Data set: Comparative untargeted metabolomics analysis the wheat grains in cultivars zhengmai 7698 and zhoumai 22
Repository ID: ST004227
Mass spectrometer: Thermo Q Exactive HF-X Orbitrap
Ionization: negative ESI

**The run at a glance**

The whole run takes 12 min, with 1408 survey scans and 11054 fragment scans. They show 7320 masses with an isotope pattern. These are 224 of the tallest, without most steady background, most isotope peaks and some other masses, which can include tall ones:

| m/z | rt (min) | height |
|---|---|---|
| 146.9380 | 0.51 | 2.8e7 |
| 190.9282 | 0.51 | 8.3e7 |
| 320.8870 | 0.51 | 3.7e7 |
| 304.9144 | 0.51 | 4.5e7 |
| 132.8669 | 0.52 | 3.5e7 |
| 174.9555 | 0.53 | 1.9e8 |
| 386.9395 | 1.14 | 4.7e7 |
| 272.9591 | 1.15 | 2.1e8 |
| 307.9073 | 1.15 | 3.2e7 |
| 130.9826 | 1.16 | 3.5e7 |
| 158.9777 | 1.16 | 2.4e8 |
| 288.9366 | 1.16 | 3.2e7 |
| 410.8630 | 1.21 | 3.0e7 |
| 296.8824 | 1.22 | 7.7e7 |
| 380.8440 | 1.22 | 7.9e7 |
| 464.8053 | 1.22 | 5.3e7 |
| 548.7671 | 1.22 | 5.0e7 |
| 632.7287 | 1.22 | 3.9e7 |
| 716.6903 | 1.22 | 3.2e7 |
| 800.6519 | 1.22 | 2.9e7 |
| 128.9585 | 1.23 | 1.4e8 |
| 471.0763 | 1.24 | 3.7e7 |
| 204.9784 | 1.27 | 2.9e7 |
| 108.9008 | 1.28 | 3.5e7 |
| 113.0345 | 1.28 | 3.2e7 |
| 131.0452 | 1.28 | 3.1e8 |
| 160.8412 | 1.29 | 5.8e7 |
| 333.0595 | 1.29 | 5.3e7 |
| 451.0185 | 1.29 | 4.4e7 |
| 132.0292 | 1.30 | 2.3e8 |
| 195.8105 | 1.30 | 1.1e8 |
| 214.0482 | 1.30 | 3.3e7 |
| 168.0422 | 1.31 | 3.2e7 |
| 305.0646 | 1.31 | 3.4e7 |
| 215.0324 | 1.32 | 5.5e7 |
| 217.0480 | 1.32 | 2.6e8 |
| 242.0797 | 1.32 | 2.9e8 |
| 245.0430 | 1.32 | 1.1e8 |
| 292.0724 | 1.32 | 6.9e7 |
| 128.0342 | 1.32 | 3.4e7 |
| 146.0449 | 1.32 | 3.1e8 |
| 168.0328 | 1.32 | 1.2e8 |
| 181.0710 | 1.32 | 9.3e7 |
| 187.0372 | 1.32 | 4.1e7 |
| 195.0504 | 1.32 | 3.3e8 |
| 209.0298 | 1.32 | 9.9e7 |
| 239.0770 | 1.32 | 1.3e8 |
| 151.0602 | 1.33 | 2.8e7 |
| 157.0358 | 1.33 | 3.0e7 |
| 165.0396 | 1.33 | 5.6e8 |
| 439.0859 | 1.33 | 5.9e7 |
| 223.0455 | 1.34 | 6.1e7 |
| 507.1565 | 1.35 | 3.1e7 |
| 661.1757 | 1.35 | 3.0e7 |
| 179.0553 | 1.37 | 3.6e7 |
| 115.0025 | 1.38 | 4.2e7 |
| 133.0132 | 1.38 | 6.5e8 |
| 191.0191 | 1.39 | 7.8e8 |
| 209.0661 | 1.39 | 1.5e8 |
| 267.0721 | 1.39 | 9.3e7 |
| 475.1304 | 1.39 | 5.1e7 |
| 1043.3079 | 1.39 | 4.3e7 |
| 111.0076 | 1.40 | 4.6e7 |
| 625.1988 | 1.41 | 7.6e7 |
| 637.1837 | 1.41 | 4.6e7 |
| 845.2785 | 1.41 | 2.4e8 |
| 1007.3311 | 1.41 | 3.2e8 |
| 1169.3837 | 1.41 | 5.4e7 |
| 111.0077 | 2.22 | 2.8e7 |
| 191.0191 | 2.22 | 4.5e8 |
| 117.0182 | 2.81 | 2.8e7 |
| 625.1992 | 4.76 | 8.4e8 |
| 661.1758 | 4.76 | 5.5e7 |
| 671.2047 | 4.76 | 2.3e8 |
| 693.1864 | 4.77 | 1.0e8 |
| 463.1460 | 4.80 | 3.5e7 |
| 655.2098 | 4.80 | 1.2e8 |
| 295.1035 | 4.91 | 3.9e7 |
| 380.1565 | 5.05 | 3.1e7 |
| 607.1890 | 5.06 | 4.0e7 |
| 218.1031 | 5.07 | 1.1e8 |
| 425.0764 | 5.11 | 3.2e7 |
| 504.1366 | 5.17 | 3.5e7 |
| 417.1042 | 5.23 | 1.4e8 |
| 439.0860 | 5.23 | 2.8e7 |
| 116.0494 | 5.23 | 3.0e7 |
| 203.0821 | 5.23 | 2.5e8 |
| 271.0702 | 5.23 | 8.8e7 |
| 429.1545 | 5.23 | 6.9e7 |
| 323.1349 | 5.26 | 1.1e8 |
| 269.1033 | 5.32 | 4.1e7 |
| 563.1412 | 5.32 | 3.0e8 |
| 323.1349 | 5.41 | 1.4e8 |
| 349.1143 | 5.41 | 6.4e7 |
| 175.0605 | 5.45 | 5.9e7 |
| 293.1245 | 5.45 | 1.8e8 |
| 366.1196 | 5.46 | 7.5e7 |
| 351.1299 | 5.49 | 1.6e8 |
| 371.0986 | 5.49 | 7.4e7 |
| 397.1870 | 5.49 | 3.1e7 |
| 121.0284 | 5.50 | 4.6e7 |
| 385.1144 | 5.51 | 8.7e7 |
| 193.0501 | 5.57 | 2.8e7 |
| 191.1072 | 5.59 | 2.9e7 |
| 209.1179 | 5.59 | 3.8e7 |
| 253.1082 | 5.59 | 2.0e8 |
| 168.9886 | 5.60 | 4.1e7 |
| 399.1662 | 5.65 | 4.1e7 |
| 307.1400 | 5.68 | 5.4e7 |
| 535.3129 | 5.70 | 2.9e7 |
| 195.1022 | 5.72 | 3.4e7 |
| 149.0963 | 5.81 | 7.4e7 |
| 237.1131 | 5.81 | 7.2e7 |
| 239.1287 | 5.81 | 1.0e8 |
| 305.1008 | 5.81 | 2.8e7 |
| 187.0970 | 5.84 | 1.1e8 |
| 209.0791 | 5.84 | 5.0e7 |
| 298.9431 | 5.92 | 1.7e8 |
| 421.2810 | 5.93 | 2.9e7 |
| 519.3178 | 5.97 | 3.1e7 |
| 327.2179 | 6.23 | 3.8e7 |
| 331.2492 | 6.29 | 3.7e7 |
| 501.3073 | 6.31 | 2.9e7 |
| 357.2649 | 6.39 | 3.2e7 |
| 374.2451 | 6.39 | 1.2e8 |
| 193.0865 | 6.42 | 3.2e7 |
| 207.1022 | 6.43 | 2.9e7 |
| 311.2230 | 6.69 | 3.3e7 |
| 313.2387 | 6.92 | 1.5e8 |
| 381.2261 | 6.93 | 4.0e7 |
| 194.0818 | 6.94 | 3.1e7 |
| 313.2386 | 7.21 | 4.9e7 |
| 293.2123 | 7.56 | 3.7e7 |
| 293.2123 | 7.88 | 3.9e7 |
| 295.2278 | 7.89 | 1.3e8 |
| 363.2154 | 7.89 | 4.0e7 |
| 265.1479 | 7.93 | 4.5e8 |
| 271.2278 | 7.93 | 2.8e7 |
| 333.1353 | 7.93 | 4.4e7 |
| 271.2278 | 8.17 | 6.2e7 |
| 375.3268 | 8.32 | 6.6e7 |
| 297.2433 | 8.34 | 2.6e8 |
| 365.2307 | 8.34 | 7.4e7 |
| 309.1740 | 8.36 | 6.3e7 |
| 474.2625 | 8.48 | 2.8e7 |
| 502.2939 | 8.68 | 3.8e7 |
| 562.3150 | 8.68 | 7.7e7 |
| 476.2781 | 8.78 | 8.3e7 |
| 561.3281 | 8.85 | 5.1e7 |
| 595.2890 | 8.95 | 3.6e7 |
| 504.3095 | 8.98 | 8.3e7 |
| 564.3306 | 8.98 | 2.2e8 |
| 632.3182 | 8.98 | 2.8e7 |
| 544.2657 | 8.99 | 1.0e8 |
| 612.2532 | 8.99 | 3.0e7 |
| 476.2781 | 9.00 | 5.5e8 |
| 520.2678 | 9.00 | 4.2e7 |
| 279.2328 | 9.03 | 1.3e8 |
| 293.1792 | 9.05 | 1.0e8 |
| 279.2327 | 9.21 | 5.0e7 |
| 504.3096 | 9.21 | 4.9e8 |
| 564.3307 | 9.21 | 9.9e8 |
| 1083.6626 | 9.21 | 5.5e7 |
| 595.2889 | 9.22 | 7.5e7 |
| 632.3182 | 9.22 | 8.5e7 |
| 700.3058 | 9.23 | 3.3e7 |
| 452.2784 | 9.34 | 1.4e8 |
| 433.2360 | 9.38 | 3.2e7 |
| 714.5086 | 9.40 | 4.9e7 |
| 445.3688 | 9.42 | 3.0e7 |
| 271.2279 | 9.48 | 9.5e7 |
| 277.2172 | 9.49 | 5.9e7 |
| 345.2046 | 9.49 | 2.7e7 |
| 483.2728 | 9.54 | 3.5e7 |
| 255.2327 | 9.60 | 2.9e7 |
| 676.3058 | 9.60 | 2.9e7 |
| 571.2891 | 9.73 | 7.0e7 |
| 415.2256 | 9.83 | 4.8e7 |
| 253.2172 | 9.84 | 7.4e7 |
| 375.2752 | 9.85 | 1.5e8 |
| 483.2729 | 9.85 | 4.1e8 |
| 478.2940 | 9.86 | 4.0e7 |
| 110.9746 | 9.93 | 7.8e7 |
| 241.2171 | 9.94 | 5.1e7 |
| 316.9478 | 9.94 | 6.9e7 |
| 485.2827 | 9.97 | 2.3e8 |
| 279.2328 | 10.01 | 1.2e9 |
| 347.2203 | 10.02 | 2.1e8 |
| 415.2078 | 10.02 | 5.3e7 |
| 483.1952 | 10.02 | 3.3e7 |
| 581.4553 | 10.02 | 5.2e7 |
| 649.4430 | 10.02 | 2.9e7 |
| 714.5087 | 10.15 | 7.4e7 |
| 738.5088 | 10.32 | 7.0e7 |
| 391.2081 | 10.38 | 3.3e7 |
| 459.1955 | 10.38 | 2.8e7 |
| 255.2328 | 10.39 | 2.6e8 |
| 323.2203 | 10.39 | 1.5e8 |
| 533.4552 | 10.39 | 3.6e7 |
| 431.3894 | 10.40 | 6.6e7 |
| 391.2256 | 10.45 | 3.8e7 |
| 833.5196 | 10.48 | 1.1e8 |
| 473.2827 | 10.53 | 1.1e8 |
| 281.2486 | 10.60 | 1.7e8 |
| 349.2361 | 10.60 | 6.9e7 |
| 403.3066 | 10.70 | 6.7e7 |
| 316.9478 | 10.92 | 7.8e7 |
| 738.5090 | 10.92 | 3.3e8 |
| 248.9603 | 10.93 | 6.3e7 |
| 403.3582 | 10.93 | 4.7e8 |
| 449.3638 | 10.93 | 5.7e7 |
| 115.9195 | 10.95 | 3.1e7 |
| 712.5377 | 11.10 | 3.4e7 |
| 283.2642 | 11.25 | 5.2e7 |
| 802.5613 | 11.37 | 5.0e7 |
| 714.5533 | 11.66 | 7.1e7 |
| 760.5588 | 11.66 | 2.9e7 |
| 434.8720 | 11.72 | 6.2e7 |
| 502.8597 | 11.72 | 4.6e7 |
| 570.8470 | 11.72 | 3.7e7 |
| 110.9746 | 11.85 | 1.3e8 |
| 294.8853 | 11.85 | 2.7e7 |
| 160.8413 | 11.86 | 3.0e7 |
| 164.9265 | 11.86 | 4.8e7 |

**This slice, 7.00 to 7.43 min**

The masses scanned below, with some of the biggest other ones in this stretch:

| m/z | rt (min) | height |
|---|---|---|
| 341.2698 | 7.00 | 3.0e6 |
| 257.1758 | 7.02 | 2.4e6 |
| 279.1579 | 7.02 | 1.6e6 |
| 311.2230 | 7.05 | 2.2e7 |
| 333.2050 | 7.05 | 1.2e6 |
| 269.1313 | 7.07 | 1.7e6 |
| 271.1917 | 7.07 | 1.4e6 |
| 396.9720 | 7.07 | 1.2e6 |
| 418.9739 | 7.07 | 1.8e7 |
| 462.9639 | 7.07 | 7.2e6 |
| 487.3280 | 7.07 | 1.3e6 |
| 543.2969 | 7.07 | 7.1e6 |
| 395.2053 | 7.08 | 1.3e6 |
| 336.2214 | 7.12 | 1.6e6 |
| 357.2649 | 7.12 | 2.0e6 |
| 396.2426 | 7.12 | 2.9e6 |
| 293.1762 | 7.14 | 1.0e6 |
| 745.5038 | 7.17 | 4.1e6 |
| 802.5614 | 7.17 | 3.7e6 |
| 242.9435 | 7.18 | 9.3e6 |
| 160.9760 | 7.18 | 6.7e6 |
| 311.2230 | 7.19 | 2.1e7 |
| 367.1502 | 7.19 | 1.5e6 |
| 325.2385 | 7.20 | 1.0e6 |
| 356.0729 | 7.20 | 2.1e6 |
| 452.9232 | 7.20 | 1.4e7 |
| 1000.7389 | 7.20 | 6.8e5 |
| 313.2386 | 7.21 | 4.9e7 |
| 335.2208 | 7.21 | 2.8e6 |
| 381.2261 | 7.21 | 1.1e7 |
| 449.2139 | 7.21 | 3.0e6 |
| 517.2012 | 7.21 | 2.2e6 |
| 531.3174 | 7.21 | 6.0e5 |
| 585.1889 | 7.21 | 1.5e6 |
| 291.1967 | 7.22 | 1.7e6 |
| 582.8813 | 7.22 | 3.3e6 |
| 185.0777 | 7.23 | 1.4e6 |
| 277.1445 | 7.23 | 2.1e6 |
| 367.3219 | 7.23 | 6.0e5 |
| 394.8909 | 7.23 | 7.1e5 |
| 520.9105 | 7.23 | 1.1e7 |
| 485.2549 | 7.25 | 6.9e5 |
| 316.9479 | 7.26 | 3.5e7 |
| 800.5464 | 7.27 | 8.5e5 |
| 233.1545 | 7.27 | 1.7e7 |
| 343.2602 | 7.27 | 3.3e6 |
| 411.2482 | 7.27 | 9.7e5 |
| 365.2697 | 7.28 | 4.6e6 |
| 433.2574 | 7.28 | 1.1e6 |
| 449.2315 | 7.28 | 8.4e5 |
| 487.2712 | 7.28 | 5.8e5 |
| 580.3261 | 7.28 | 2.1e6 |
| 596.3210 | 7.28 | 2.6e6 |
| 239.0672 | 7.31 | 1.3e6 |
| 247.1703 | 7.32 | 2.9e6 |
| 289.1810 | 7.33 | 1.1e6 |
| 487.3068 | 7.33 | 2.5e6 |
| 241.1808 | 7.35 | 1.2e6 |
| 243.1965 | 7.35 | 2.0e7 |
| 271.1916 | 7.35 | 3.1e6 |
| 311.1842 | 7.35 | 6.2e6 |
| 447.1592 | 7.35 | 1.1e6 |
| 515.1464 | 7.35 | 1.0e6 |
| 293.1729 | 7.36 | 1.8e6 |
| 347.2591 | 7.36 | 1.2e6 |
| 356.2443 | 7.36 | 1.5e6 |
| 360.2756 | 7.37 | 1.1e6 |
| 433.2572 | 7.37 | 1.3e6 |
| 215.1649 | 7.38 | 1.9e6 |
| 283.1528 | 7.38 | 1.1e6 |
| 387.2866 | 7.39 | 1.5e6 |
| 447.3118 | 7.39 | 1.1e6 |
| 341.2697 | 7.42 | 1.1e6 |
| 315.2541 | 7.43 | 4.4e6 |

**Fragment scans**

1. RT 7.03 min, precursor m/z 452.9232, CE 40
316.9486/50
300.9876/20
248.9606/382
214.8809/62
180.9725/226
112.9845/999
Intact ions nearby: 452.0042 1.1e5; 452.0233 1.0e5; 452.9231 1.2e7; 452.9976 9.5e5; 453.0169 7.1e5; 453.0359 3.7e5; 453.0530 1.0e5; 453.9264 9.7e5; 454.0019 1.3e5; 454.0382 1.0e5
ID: Likely inorganic or metal-containing ion.

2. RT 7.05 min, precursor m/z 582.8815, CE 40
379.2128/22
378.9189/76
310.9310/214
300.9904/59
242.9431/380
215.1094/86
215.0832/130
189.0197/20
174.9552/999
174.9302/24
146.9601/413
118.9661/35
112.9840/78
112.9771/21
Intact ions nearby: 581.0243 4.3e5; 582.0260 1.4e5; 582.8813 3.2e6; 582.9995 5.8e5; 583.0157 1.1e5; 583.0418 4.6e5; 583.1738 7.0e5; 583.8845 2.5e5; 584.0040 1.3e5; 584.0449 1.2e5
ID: Likely inorganic or metal-containing ion.

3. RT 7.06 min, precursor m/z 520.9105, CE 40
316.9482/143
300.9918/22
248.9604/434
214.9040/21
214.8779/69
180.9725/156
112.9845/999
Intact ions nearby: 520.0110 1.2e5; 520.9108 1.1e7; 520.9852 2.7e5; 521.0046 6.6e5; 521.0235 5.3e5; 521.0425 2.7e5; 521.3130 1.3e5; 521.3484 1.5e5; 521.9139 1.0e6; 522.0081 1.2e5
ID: Likely inorganic or metal-containing ion.

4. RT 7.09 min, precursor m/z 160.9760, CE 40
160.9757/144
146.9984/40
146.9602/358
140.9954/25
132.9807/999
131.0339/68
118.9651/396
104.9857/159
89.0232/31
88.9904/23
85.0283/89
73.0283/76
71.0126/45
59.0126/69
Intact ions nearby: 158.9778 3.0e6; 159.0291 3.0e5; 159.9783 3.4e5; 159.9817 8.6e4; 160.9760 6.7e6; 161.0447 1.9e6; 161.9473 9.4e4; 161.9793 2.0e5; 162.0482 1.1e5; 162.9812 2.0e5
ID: Neutral losses: CO to 132.9807, C2H2O to 118.9651. Formula: undetermined. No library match.

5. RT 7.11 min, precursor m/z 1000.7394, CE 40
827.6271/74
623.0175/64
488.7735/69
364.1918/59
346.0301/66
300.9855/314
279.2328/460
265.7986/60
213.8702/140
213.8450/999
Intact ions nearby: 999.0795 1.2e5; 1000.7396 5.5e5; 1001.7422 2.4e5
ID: Ion formula probably C59H103NO9P-. A better scan would help confirm this. Some main peaks are unassigned, so the spectrum may be mixed.

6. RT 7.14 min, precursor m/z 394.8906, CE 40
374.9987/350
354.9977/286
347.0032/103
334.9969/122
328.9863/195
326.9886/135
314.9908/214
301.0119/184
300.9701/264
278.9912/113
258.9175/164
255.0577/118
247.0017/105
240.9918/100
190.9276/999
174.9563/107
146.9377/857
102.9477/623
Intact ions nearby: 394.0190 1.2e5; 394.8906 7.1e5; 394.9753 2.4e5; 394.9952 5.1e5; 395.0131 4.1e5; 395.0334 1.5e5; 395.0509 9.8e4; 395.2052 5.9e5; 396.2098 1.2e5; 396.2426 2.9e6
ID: Likely inorganic or metal-containing ion. A better scan would help confirm this. The spectrum may be mixed.

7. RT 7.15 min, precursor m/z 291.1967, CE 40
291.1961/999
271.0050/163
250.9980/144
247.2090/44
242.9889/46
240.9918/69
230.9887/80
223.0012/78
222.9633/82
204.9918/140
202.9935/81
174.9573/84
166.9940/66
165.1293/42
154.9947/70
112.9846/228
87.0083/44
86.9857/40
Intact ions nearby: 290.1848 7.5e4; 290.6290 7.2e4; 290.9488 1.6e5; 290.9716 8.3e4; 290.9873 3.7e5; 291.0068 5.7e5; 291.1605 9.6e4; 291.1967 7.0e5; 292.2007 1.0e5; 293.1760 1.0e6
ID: Composition C18H27O3-; not identified further. This ion alone may not settle the call. The spectrum may be mixed.

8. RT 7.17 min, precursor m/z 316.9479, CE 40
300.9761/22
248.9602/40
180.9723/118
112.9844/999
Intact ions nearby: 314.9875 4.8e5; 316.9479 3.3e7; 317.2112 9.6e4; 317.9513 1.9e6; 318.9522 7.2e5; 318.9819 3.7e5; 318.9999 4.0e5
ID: Likely salt cluster ion: C5HO6F6Na2-.

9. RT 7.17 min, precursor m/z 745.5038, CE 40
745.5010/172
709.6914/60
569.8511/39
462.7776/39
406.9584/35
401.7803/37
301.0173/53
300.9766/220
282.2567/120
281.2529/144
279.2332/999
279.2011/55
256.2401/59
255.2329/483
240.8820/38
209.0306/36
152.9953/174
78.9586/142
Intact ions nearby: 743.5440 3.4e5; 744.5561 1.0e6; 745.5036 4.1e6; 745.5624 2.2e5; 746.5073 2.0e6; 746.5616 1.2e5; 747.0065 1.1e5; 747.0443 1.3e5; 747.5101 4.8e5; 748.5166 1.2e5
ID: Composition C40H74O10P-; not identified further. A better scan would help confirm this.

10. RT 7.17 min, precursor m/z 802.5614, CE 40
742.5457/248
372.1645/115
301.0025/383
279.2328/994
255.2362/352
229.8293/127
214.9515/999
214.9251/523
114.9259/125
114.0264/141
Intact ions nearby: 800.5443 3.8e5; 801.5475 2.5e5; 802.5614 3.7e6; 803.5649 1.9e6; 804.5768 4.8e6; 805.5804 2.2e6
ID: Ion formula probably C43H81NO10P-.

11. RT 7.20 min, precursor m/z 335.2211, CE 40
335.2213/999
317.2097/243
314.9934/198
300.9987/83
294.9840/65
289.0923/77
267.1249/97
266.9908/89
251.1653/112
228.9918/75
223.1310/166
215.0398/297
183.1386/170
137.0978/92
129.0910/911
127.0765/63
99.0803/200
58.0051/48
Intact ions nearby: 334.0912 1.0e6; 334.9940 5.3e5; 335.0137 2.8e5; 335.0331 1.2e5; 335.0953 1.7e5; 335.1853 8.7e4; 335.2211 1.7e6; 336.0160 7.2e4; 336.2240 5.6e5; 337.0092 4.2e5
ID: C20H31O4-; most likely C20H32O4 as [M-H]-. No structure assigned.
Peaks:
335.2213: C20H31O4- (precursor)
317.2097: C20H29O3- loss of H2O
183.1386: C11H19O2-
129.0910: C7H13O2-
127.0765: C7H11O2-
99.0803: C6H11O-

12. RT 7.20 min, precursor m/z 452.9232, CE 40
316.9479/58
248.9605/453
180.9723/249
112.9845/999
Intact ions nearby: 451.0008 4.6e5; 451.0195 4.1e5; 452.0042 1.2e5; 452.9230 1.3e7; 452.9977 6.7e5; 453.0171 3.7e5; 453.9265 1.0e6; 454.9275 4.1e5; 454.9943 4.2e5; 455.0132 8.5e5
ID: Likely inorganic or metal-containing ion.

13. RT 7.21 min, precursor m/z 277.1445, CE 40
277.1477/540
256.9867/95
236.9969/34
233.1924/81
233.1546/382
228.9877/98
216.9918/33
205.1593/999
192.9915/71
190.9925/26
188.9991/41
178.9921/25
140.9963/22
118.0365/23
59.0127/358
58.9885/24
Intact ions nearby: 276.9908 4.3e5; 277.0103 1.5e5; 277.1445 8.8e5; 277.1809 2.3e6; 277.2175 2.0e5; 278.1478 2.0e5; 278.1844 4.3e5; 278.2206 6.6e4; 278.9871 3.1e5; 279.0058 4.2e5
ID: C16H21O4-; most likely C16H22O4 as [M-H]-. No structure assigned. A better scan would help confirm this. The spectrum may be mixed.
Peaks:
205.1593: C14H21O- loss of C2O3
59.0127: C2H3O2-
Candidates for C16H22O4 [M-H]-, with the chance of each:
Octyl hydrogen phthalate, CCCCCCCCOC(=O)c1ccccc1C(=O)O 0.14
MEHP, CCCCC(CC)COC(=O)c1ccccc1C(=O)O 0.09
not listed 0.77

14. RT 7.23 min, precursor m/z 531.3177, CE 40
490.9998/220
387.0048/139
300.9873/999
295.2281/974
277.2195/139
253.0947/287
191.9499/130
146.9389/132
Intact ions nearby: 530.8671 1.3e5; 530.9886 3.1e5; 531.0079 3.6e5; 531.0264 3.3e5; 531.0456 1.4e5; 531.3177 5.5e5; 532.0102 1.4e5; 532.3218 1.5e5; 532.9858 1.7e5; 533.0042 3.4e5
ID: Ion formula probably C27H47O10-. The spectrum may be mixed.

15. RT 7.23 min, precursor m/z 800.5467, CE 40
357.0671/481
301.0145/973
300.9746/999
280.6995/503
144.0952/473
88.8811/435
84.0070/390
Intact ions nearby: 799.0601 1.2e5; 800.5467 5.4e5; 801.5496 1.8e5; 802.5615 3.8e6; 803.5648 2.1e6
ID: Ion formula probably C43H79NO10P-. A better scan would help confirm this.

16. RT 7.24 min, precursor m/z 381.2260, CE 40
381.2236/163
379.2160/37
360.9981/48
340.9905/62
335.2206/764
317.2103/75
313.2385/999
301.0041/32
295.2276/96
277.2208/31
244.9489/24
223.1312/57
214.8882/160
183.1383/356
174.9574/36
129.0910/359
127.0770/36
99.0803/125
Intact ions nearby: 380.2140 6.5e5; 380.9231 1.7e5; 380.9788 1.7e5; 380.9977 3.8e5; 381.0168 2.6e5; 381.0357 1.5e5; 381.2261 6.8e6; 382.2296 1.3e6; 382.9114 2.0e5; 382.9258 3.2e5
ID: Elutes with scan 11, and together they fit one molecule, C20H32O4, as [M-H]- there and [M+HCOO]- here. From this scan alone: Composition C19H34NaO6-; not identified further. This ion alone may not settle the call.

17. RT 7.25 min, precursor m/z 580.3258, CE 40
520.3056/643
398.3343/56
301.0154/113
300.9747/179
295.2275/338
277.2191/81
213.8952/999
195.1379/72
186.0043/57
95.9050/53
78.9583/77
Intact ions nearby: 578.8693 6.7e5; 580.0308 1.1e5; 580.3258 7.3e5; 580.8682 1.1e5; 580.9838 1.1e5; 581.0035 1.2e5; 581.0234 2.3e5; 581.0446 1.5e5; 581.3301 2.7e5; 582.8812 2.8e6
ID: Composition C27H51NO10P-; not identified further. A better scan would help confirm this. The spectrum may be mixed.

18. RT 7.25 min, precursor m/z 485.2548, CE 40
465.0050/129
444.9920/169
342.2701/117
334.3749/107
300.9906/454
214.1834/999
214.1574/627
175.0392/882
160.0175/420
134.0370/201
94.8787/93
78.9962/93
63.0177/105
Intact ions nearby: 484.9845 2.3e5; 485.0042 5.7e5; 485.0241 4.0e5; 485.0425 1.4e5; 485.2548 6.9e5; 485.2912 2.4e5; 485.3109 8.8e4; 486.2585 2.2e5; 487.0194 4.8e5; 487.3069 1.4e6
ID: Ion formula probably C28H37O7-. The spectrum may be mixed.

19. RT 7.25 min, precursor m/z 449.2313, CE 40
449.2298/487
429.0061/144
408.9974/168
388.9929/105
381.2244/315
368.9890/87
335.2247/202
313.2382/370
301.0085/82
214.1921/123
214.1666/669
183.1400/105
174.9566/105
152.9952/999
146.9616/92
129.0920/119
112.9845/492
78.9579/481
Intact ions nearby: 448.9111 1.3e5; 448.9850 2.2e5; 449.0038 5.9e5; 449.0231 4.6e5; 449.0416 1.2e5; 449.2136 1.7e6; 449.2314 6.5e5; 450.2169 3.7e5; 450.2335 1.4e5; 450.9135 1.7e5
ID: Ion formula probably C21H38O8P-. The spectrum may be mixed.

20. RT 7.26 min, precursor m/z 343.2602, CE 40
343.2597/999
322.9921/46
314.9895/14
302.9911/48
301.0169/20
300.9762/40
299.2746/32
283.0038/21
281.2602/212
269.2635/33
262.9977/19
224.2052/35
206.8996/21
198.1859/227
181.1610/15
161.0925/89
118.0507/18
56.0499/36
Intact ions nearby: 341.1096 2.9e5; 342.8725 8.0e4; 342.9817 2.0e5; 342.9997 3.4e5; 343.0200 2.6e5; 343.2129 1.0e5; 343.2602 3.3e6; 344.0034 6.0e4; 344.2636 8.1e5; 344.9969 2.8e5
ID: Composition C18H35N2O4-; not identified further.

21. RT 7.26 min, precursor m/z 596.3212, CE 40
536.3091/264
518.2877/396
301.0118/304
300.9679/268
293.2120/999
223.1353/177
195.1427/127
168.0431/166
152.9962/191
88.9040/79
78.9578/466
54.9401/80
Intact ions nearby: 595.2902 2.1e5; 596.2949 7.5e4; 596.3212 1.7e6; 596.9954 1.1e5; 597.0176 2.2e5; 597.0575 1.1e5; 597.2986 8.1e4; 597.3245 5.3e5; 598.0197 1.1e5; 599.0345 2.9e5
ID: Tentatively the lipid LPC 18:2;O2 (C26H50NO9P, [M+HCOO]-).
Peaks:
293.2120: C21H27N-•
223.1353: C16H17N-•
78.9578: O3P-

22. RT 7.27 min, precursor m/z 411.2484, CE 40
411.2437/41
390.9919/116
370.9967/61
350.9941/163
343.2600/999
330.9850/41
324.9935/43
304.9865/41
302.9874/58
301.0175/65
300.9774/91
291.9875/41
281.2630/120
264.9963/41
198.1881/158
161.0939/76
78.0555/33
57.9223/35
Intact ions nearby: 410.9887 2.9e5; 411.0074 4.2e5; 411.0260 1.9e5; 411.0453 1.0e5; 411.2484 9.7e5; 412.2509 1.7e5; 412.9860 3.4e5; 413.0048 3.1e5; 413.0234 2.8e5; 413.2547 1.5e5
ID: Ion formula probably C19H36N2NaO6-. This ion alone may not settle the call. The spectrum may be mixed.

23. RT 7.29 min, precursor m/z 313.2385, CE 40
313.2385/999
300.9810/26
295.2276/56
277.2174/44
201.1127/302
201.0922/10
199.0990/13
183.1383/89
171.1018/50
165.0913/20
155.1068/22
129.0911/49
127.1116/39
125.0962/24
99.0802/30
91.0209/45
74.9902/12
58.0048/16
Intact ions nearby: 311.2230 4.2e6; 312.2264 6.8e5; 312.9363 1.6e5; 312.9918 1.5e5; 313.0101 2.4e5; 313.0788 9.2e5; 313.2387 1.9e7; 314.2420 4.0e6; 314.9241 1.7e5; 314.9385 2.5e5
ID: Formula: undetermined. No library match.

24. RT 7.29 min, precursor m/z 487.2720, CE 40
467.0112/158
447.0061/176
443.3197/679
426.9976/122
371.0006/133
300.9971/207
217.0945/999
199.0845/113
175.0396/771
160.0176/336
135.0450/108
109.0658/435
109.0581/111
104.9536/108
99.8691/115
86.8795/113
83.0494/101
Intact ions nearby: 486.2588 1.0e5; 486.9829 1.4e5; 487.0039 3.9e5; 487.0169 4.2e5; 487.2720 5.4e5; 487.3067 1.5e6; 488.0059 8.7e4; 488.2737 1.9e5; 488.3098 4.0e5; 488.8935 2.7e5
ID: Ion formula probably C28H39O7-. A better scan would help confirm this. The spectrum may be mixed.

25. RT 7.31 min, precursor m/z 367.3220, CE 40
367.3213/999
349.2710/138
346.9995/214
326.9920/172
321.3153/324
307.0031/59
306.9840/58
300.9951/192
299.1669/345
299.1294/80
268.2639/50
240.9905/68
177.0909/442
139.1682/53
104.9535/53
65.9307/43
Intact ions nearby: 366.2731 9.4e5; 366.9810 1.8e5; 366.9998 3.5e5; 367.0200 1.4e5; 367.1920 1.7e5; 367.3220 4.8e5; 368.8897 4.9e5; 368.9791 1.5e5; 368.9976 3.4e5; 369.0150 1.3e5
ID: Composition C23H43O3-; not identified further. The spectrum may be mixed.

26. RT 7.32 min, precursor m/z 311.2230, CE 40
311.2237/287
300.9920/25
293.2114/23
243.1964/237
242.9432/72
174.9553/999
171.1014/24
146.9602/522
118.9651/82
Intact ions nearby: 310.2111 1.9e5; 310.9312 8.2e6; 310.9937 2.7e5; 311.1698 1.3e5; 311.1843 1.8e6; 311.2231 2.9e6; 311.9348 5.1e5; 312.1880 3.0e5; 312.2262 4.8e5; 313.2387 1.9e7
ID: Ion formula probably C18H31O4-. This ion alone may not settle the call. Some main peaks are unassigned, so the spectrum may be mixed. The spectrum may be mixed.

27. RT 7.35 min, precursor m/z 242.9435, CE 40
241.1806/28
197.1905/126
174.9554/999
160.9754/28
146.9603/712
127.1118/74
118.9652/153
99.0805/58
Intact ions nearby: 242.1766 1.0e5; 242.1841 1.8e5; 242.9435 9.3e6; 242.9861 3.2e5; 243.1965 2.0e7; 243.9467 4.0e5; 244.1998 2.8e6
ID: Formula: undetermined. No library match. The spectrum may be mixed.

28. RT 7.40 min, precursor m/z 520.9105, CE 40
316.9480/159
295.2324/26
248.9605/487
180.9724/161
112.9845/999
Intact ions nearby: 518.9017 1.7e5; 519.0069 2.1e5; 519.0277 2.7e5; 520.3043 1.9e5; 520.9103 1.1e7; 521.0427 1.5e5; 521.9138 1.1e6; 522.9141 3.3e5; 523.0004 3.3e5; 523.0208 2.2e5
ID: Likely inorganic or metal-containing ion.

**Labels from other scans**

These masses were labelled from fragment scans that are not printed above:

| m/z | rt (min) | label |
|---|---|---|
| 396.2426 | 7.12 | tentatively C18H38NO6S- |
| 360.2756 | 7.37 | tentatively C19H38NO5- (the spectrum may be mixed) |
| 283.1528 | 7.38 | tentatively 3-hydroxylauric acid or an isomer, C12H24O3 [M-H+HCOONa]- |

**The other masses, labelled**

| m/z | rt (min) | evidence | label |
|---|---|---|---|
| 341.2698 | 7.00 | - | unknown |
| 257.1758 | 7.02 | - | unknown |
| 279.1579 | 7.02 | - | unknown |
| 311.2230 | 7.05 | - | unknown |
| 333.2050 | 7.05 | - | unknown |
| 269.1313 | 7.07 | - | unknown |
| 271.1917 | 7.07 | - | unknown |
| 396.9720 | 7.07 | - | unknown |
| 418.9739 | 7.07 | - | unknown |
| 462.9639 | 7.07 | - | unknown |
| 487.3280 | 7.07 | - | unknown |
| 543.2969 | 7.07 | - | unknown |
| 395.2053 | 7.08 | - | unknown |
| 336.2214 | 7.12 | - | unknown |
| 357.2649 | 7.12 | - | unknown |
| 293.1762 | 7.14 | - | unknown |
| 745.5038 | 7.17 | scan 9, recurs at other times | probably C40H74O10P- (perhaps background, or a peak's tail) |
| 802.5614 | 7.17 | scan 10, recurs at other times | tentatively C43H81NO10P- (perhaps background, or a peak's tail) |
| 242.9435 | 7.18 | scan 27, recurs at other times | unknown (perhaps background, or a peak's tail) |
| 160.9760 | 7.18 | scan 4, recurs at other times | unknown (perhaps background, or a peak's tail) |
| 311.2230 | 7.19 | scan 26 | tentatively C18H31O4- (the spectrum may be mixed) |
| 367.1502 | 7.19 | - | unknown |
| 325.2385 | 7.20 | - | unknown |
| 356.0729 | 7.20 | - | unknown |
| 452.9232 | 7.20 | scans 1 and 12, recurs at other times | probably an inorganic or metal-containing ion (perhaps background, or a peak's tail) |
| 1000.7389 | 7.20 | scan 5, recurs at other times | tentatively C59H103NO9P- (the spectrum may be mixed) (perhaps background, or a peak's tail) |
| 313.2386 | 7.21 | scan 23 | unknown |
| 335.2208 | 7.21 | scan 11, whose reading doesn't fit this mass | unknown |
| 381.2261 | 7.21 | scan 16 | probably C19H34NaO6- |
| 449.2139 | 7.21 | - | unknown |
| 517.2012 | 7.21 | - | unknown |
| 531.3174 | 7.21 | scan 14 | tentatively C27H47O10- (the spectrum may be mixed) |
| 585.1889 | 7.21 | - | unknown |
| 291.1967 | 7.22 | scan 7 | probably C18H27O3- (the spectrum may be mixed) |
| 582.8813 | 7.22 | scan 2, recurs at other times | probably an inorganic or metal-containing ion (perhaps background, or a peak's tail) |
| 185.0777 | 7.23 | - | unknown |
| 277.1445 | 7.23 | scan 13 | probably C16H22O4 [M-H]- (the spectrum may be mixed) |
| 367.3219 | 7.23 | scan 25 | probably C23H43O3- (the spectrum may be mixed) |
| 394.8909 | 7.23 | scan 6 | probably an inorganic or metal-containing ion |
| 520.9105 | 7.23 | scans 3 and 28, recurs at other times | probably an inorganic or metal-containing ion (perhaps background, or a peak's tail) |
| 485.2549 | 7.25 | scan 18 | tentatively C28H37O7- (the spectrum may be mixed) |
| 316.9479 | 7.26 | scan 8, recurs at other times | probably a salt cluster ion (perhaps background, or a peak's tail) |
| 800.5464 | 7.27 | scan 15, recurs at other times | tentatively C43H79NO10P- (perhaps background, or a peak's tail) |
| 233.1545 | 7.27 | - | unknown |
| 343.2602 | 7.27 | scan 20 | probably C18H35N2O4- |
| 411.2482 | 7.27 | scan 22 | tentatively C19H36N2NaO6- (the spectrum may be mixed) |
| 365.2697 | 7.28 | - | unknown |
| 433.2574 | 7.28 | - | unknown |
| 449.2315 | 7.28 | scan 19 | tentatively C21H38O8P- (the spectrum may be mixed) |
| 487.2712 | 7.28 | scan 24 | tentatively C28H39O7- (the spectrum may be mixed) |
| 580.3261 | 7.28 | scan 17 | probably C27H51NO10P- (the spectrum may be mixed) |
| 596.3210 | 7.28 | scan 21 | tentatively LPC 18:2;O2, C26H50NO9P [M+HCOO]- |
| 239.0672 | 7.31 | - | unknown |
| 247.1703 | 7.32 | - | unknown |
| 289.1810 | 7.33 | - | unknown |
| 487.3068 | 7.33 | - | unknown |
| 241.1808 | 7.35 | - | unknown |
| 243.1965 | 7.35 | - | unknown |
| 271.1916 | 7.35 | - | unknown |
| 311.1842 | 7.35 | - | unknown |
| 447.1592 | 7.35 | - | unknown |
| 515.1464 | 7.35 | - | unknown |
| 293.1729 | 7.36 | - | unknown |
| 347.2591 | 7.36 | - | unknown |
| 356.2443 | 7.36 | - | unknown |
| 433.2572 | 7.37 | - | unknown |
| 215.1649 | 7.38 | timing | probably [M-H]- of the molecule that gives 283.1528 (tentatively 3-hydroxylauric acid or an isomer) |
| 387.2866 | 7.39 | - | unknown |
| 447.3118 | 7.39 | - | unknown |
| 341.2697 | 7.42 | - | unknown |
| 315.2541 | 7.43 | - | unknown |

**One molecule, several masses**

- At 7.38 min, 2 masses probably come from one molecule, tentatively 3-hydroxylauric acid or an isomer (C12H24O3): 283.1528 [M-H+HCOONa]- and 215.1649 [M-H]-.